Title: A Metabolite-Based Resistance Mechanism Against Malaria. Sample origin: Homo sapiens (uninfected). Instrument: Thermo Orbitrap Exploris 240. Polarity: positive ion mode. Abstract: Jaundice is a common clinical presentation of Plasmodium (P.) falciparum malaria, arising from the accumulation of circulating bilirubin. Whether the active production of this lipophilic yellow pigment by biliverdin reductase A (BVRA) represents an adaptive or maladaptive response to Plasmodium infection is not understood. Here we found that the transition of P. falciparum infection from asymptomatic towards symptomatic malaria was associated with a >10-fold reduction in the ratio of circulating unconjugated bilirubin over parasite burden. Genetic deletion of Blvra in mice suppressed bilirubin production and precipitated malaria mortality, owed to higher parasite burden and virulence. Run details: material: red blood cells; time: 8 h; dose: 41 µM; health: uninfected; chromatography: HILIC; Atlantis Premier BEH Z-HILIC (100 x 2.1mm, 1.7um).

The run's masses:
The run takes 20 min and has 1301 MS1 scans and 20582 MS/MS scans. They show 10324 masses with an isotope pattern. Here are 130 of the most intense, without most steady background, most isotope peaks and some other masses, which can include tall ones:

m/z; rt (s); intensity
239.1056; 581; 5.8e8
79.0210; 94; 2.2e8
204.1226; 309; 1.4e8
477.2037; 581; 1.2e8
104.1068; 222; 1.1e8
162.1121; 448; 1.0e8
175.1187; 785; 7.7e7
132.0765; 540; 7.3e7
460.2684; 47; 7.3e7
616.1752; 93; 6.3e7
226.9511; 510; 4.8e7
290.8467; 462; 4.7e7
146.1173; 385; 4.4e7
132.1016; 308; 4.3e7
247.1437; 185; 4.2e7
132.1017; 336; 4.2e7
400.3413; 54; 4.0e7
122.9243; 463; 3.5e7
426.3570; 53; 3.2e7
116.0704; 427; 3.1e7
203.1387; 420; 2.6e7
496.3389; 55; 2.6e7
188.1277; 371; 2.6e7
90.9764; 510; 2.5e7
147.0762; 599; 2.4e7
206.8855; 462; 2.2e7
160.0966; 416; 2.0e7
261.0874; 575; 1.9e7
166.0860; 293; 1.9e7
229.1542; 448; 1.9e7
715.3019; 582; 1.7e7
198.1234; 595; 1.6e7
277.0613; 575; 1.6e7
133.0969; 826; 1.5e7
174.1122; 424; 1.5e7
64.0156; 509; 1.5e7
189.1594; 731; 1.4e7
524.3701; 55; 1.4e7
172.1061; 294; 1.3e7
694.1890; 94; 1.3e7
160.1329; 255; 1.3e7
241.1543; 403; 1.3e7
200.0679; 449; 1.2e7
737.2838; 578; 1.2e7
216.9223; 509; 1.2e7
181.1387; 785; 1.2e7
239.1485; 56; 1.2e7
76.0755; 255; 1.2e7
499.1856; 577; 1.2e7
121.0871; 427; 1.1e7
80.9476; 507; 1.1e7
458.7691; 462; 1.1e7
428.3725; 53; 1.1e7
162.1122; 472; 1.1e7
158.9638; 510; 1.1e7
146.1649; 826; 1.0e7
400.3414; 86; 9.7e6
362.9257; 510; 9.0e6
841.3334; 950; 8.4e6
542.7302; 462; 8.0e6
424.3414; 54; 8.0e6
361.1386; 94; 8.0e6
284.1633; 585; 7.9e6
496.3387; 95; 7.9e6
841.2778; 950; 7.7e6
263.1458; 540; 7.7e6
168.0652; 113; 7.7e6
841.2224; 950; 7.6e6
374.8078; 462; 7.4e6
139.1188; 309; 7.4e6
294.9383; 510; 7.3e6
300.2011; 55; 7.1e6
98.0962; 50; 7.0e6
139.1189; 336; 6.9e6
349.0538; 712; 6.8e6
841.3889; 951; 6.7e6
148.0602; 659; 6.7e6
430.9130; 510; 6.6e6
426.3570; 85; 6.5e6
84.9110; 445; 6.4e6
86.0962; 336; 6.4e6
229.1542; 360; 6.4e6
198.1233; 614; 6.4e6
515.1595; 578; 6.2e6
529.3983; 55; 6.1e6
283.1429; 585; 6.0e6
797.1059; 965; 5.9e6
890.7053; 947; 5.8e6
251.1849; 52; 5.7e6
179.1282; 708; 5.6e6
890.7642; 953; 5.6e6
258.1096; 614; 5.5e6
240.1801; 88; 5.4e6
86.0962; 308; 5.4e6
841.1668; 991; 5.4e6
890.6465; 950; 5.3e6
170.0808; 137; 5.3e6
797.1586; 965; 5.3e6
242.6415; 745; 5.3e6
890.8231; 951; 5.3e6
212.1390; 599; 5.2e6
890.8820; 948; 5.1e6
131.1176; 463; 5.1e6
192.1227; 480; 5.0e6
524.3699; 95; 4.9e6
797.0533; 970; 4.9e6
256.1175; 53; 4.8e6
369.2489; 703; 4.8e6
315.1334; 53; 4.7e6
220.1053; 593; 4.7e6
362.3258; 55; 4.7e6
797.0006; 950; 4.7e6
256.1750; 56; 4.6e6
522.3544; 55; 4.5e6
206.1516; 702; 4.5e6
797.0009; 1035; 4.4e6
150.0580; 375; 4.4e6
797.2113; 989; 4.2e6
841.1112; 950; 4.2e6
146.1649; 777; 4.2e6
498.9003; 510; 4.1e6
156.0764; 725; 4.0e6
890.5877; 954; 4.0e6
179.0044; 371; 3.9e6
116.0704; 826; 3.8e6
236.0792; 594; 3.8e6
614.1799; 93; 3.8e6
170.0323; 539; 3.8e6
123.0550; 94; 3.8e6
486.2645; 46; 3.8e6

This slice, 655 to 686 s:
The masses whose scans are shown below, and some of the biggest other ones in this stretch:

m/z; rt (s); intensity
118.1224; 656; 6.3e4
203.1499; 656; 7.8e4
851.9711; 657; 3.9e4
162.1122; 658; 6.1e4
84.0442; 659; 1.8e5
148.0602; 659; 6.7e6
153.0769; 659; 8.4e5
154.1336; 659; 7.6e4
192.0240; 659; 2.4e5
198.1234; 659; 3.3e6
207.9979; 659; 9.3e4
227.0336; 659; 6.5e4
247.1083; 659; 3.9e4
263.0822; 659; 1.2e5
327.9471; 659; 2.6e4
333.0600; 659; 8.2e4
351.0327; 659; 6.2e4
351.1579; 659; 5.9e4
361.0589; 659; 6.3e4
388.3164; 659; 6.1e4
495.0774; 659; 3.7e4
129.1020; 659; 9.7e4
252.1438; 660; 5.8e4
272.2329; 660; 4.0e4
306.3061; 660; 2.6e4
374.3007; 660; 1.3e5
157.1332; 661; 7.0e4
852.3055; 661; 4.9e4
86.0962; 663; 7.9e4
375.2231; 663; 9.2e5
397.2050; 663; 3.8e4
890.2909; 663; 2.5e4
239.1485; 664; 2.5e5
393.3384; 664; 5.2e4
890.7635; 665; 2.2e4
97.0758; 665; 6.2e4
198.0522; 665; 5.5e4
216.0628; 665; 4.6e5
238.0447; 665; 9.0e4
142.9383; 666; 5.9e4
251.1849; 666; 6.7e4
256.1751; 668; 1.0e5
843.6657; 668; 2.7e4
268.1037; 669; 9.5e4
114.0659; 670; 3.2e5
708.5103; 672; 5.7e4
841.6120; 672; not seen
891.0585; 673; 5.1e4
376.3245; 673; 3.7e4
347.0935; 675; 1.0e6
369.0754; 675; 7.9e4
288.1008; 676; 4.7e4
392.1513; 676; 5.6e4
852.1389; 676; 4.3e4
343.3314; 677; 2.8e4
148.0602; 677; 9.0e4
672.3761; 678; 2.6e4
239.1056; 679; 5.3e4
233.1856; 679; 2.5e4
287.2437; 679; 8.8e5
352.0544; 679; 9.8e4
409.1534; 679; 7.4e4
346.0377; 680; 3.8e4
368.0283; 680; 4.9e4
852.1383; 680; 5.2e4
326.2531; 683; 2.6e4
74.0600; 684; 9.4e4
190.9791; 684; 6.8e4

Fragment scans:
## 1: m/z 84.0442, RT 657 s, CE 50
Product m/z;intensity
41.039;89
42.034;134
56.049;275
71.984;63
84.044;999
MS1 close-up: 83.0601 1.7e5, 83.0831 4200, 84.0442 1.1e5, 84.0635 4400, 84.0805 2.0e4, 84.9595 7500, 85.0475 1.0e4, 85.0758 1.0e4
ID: Composition C4H6NO+; not identified further. Possibly formed in the source.
Peak assignments: 84.044 = C4H6NO+ (precursor); 56.049 = C3H6N+ loss of CO; 42.034 = C2H4N+ loss of C2H2O; 41.039 = C3H5+ loss of HNCO

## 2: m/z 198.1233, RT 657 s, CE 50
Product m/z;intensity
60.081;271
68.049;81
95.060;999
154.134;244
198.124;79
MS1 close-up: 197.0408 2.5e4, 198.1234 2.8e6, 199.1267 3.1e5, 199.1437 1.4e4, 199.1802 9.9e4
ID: Composition C9H16N3O2+; not identified further. Class: Carboxylic acids and derivatives.
Peak assignments: 198.124 = C9H16N3O2+ (precursor); 154.134 = C8H16N3+ loss of CO2; 95.060 = C5H7N2+ loss of C4H9NO2; 68.049 = C4H6N+ loss of C5H10N2O2; 60.081 = C3H10N+ loss of C6H6N2O2

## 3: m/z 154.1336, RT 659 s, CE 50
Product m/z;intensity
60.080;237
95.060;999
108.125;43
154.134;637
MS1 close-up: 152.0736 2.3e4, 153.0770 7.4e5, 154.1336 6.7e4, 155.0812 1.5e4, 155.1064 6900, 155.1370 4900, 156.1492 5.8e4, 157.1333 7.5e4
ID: Elutes with scan 2, which has this ion among its fragments, so it may be a piece formed before the scan. Going by this scan only: Composition C8H16N3+; not identified further. Possibly formed in the source.
Peak assignments: 154.134 = C8H16N3+ (precursor); 95.060 = C5H7N2+ loss of C3H9N; 60.080 = C3H10N+ loss of C5H6N2

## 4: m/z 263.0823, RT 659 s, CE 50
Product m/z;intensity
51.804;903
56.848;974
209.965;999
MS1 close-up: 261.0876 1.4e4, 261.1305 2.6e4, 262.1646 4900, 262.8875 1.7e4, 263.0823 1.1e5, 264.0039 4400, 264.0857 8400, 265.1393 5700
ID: Composition C8H20KN2O3S+; not identified further. This ion alone may not settle the call. Much of the strong signal is not assigned to this ion.

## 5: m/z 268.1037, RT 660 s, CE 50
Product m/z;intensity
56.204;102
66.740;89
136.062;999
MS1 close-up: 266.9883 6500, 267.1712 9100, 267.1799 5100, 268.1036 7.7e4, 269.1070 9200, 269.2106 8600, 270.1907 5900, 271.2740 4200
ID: Composition C10H14N5O4+; not identified further. A better scan would help confirm this.
Ranked candidates for C10H13N5O4 [M+H]+: 0.14 2-(hydroxymethyl)-5-(2-imino-1H-purin-9-yl)oxolane-3,4-diol, N=c1nc2c(c[nH]1)ncn2C1OC(CO)C(O)C1O; 0.05 Adenosine, Nc1ncnc2c1ncn2C1OC(CO)C(O)C1O; 0.04 2-(6-aminopurin-9-yl)oxane-3,4,5-triol, Nc1ncnc2c1ncn2C1OCC(O)C(O)C1O; 0.77 other
Peak assignments: 136.062 = C5H6N5+ loss of C5H8O4

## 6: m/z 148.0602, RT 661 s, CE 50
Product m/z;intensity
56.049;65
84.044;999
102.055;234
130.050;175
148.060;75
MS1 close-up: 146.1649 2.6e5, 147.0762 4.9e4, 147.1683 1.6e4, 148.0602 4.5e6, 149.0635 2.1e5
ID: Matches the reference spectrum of glutamic acid. Formula C5H9NO4, ion [M+H]+, structure NC(CCC(=O)O)C(=O)O.
Peak assignments: 148.060 = C5H10NO4+ (precursor); 130.050 = C5H8NO3+ loss of H2O; 102.055 = C4H8NO2+ loss of CH2O2; 84.044 = C4H6NO+ loss of CH2O2 + H2O; 56.049 = C3H6N+ loss of C2H4O4

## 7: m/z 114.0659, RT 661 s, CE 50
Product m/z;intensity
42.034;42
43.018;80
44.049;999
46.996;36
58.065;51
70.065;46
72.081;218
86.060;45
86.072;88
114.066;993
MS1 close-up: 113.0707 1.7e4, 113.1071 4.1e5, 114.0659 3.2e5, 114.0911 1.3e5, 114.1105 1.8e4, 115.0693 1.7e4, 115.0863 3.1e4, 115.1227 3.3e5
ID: Likely Creatinine, CN1CC(=O)NC1=N (C4H7N3O, [M+H]+). Class: Carboxylic acids and derivatives.
Ranked candidates for C4H7N3O [M+H]+: 0.87 Creatinine, CN1CC(=O)NC1=N; 0.13 other
Peak assignments: 114.066 = C4H8N3O+ (precursor); 86.072 = C3H8N3+ loss of CO; 58.065 = C3H8N+ loss of CN2O; 44.049 = C2H6N+ loss of C2H2N2O; 43.018 = C2H3O+ loss of C2H5N3; 42.034 = C2H4N+ loss of C2H4N2O

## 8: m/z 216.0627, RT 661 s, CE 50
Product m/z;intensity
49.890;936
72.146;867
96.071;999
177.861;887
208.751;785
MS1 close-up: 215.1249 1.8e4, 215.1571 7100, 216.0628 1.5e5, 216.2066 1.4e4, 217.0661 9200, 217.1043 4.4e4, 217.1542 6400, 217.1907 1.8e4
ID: Tentative composition C5H15NO6P+. A better scan would help confirm this. Much of the strong signal is not assigned to this ion.

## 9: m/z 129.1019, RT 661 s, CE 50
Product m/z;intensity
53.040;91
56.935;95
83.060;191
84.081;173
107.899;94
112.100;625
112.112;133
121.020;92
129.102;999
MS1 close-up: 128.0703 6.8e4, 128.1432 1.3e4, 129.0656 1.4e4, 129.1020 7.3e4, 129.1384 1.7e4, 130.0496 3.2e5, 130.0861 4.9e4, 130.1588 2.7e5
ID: Composition C6H13N2O+; not identified further. Possibly formed in the source.
Peak assignments: 129.102 = C6H13N2O+ (precursor); 84.081 = C5H10N+ loss of CH3NO; 83.060 = C4H7N2+ loss of C2H6O

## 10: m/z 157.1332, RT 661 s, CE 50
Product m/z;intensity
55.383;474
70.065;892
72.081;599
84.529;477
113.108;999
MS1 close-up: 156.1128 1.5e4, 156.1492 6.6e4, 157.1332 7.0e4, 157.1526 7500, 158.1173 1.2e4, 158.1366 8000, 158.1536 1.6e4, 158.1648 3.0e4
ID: Ion C8H17N2O+, likely [M+H]+ of C8H16N2O; structure open.
Peak assignments: 113.108 = C6H13N2+ loss of C2H4O; 72.081 = C4H10N+ loss of C4H7NO; 70.065 = C4H8N+ loss of C4H9NO

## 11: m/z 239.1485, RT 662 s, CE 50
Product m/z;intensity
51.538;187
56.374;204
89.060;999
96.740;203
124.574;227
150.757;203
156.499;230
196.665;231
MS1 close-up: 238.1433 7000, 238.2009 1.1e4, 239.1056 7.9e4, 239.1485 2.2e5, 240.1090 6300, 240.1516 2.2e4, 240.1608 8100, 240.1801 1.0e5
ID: Composition C10H23O6+; not identified further. A better scan would help confirm this.

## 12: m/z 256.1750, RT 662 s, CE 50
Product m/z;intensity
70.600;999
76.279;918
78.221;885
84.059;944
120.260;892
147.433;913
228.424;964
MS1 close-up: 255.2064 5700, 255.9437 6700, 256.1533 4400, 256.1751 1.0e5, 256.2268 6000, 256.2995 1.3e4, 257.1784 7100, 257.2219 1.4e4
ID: Composition C10H26NO6+; not identified further. This ion alone may not settle the call. Much of the strong signal is not assigned to this ion.

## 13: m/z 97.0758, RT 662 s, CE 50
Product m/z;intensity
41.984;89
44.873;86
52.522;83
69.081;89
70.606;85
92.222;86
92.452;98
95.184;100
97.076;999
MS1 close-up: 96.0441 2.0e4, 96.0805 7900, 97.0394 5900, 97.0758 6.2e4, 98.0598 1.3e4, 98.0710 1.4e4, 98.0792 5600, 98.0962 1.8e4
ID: Composition C5H9N2+; not identified further. A better scan would help confirm this.

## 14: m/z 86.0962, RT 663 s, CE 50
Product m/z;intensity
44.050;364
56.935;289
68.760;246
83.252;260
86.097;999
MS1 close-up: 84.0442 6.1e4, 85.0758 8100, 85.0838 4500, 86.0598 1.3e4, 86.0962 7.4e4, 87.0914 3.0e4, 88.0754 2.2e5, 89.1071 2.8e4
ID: Composition C5H12N+; not identified further. A better scan would help confirm this.

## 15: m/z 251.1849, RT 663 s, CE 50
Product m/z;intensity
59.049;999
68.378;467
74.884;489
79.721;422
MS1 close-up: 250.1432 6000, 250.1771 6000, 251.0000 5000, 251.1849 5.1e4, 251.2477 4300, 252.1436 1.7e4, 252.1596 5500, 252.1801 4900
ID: Tentative composition C12H27O5+. A better scan would help confirm this. Much of the strong signal is not assigned to this ion.

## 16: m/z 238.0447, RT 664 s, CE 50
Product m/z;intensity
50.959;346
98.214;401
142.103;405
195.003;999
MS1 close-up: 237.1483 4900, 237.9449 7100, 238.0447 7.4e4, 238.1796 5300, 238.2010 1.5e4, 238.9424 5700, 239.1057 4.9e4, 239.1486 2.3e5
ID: Tentatively glycerol-3-phosphoethanolamine, NCCOP(=O)(O)OCC(O)CO (C5H14NO6P, [M+Na]+). Much of the strong signal is not assigned to this ion.

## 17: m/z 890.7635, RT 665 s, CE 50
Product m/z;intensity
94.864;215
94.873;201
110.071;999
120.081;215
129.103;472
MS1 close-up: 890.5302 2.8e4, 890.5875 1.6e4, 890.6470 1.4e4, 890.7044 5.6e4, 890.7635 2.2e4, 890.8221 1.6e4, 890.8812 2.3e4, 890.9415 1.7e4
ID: Small ions: 120.081 C8H10N+, 110.071 C5H8N3+. Possible markers: 120.081 (phenylalanine immonium), 110.071 (histidine immonium). No confident formula. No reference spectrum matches. The spectrum may be mixed.

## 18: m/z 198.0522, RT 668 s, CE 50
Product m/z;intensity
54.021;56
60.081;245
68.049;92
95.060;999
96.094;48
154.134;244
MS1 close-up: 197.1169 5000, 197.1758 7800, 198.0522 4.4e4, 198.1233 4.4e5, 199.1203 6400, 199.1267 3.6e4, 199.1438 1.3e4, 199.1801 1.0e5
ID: Tentative composition C5H13NO5P+. This ion alone may not settle the call. Much of the strong signal is not assigned to this ion. The spectrum may be mixed.

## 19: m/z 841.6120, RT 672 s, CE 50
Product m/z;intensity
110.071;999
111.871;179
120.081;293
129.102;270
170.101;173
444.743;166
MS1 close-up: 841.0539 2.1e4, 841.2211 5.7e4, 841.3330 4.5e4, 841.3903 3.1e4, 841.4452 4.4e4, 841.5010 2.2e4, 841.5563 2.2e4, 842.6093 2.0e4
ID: Small ions: 129.102 C6H13N2O+, 110.071 C5H8N3+. Possible markers: 110.071 (histidine immonium). No confident formula. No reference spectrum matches.

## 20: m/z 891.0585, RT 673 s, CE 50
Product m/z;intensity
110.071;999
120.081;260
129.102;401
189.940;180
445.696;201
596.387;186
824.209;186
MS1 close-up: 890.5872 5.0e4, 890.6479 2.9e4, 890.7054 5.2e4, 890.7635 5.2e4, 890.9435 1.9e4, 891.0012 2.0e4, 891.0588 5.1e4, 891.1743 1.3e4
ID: Small ions: 129.102 C6H13N2O+, 120.081 C8H10N+, 110.071 C5H8N3+. Possible markers: 120.081 (phenylalanine immonium), 110.071 (histidine immonium). No confident formula. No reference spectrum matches. The spectrum may be mixed.

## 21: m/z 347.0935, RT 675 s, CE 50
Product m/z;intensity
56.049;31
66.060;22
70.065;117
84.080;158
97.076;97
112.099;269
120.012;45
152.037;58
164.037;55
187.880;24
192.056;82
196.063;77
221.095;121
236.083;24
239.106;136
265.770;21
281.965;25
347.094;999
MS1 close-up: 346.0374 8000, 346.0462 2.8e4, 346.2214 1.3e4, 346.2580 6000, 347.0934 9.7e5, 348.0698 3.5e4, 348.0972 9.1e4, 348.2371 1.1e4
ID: Ion C10H23N2O7S2+, likely [M+H]+ of C10H22N2O7S2; structure open. Class: Diazinanes.
Ranked candidates for C10H22N2O7S2 [M+H]+: 0.21 O=S(=O)(O)CCOCCN1CCN(CCS(=O)(=O)O)CC1 (in silico); 0.05 O=S(=O)(O)CCOS(=O)(=O)CCN1CCN(CCO)CC1; 0.74 other
Peak assignments: 347.094 = C10H23N2O7S2+ (precursor); 239.106 = C8H19N2O4S+ loss of C2H4O3S; 221.095 = C8H17N2O3S+ loss of C2H6O4S; 196.063 = C6H14NO4S+ loss of C4H9NO3S; 164.037 = C5H10NO3S+ loss of C5H13NO4S; 152.037 = C4H10NO3S+ loss of C6H13NO4S; 120.012 = C3H6NO2S+; 97.076 = C5H9N2+; 84.080 = C5H10N+; 70.065 = C4H8N+; 56.049 = C3H6N+

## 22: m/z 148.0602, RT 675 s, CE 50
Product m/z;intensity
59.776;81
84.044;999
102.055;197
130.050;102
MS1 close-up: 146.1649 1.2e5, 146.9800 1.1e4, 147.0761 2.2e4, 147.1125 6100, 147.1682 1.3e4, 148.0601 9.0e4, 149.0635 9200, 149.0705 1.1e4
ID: glutamic acid, NC(CCC(=O)O)C(=O)O; C5H9NO4, [M+H]+. No standard was run.
Ranked candidates for C5H9NO4 [M+H]+: 0.93 glutamic acid, NC(CCC(=O)O)C(=O)O; 0.07 other
Peak assignments: 130.050 = C5H8NO3+ loss of H2O; 102.055 = C4H8NO2+ loss of CH2O2; 84.044 = C4H6NO+ loss of CH2O2 + H2O

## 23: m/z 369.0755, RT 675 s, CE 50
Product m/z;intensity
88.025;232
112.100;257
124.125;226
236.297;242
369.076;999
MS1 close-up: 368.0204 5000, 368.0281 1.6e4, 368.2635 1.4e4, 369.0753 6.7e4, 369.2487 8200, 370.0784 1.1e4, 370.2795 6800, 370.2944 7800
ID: Comes out with scan 21, and the two masses fit one molecule, C10H22N2O7S2, as [M+H]+ there and [M+Na]+ here. So this ion is probably C10H22N2NaO7S2+.

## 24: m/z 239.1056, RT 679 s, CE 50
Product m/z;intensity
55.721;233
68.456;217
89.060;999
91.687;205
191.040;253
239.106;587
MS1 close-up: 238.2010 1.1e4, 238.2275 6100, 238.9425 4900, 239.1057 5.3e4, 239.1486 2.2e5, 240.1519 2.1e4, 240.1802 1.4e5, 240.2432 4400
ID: Ion C8H19N2O4S+, likely [M+H]+ of C8H18N2O4S; structure open. A better scan would help confirm this. The spectrum may be mixed.
Ranked candidates for C8H18N2O4S [M+H]+: 0.14 4-(2-Hydroxyethyl)-1-piperazineethanesulfonic acid, O=S(=O)(O)CCN1CCN(CCO)CC1; 0.86 other
Peak assignments: 239.106 = C8H19N2O4S+ (precursor); 89.060 = C4H9O2+ loss of C4H10N2O2S

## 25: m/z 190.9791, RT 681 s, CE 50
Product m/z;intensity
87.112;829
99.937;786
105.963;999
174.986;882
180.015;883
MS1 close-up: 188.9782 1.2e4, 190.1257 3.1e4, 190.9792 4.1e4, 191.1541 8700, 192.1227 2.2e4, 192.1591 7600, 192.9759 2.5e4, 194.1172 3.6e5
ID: Likely inorganic or metal-containing ion.

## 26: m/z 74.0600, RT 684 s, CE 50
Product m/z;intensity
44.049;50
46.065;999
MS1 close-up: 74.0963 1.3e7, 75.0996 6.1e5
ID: Ion C3H8NO+, likely [M+H]+ of C3H7NO; structure open. Class: Carboxylic acids and derivatives. The spectrum may be mixed.
Ranked candidates for C3H7NO [M+H]+: 0.49 Dimethylformamide, CN(C)C=O; 0.03 N-Methylacetamide, CNC(C)=O; 0.48 other
Peak assignments: 46.065 = C2H8N+ loss of CO; 44.049 = C2H6N+ loss of CH2O

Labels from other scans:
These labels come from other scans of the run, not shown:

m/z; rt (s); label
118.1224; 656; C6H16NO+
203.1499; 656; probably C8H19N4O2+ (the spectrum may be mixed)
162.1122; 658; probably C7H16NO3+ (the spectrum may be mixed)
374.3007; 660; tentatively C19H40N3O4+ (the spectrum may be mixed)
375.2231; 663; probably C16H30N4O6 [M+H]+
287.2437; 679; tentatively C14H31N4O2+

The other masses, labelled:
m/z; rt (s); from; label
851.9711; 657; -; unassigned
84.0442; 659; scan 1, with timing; C4H6NO+, probably an in-source fragment of the molecule that gives 148.0602 (putatively glutamic acid)
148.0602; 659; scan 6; putatively glutamic acid, C5H9NO4 [M+H]+
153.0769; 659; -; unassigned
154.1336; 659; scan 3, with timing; C8H16N3+, probably an in-source fragment of the molecule that gives 198.1234 (C9H16N3O2+)
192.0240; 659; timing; probably [M+2Na-H]+ of the molecule that gives 148.0602 (putatively glutamic acid)
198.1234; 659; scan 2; C9H16N3O2+
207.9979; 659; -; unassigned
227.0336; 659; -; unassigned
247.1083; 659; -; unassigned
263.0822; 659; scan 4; probably C8H20KN2O3S+ (the spectrum may be mixed)
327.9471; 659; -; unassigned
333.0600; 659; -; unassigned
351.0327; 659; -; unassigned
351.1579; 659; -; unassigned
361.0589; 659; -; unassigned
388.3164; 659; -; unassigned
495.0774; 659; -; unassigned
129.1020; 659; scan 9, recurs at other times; C6H13N2O+ (perhaps background, or a peak's tail)
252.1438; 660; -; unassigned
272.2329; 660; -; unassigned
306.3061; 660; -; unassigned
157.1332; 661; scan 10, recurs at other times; probably C8H16N2O [M+H]+ (perhaps background, or a peak's tail)
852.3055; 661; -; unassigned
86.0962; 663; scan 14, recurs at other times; probably C5H12N+ (perhaps background, or a peak's tail)
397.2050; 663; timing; probably [M+Na]+ of the molecule that gives 375.2231 (C16H30N4O6)
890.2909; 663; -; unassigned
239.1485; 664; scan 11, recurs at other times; probably C10H23O6+ (perhaps background, or a peak's tail)
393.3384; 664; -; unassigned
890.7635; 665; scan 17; unassigned
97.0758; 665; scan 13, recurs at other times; probably C5H9N2+ (perhaps background, or a peak's tail)
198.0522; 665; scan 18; tentatively C5H13NO5P+ (the spectrum may be mixed)
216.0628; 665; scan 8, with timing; probably [M+H]+ of the molecule that gives 238.0447 (tentatively glycerol-3-phosphoethanolamine)
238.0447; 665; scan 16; tentatively glycerol-3-phosphoethanolamine, C5H14NO6P [M+Na]+ (the spectrum may be mixed)
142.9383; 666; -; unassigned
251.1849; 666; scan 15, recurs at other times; tentatively C12H27O5+ (the spectrum may be mixed) (perhaps background, or a peak's tail)
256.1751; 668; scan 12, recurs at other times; probably C10H26NO6+ (the spectrum may be mixed) (perhaps background, or a peak's tail)
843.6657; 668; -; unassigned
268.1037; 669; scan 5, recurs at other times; probably C10H14N5O4+ (perhaps background, or a peak's tail)
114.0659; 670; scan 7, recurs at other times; likely Creatinine, C4H7N3O [M+H]+ (perhaps background, or a peak's tail)
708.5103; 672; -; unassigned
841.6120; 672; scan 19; unassigned
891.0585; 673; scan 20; unassigned
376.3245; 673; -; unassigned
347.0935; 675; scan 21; probably C10H22N2O7S2 [M+H]+
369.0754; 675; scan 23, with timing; probably [M+Na]+ of the molecule that gives 347.0935 (C10H22N2O7S2)
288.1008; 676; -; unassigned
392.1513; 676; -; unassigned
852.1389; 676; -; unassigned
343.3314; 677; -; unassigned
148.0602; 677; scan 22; glutamic acid, C5H9NO4 [M+H]+
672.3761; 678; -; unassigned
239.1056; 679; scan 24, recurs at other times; probably C8H18N2O4S [M+H]+ (the spectrum may be mixed) (perhaps background, or a peak's tail)
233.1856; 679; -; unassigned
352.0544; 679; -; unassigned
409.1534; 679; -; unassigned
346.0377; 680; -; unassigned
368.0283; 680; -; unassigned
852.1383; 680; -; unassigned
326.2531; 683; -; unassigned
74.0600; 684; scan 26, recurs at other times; probably C3H7NO [M+H]+ (the spectrum may be mixed) (perhaps background, or a peak's tail)
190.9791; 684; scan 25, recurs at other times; probably an inorganic or metal-containing ion (perhaps background, or a peak's tail)

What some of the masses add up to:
- At 659 s, 3 masses probably come from one molecule, putatively glutamic acid (C5H9NO4): 148.0602 [M+H]+, 192.0240 [M+2Na-H]+ and 84.0442 fragment.
- At 663 s, 2 masses probably come from one molecule, C16H30N4O6: 375.2231 [M+H]+ and 397.2050 [M+Na]+.
- At 665 s, 2 masses probably come from one molecule, tentatively glycerol-3-phosphoethanolamine (C5H14NO6P): 238.0447 [M+Na]+ and 216.0628 [M+H]+.
- At 675 s, 2 masses probably come from one molecule, C10H22N2O7S2: 347.0935 [M+H]+ and 369.0754 [M+Na]+.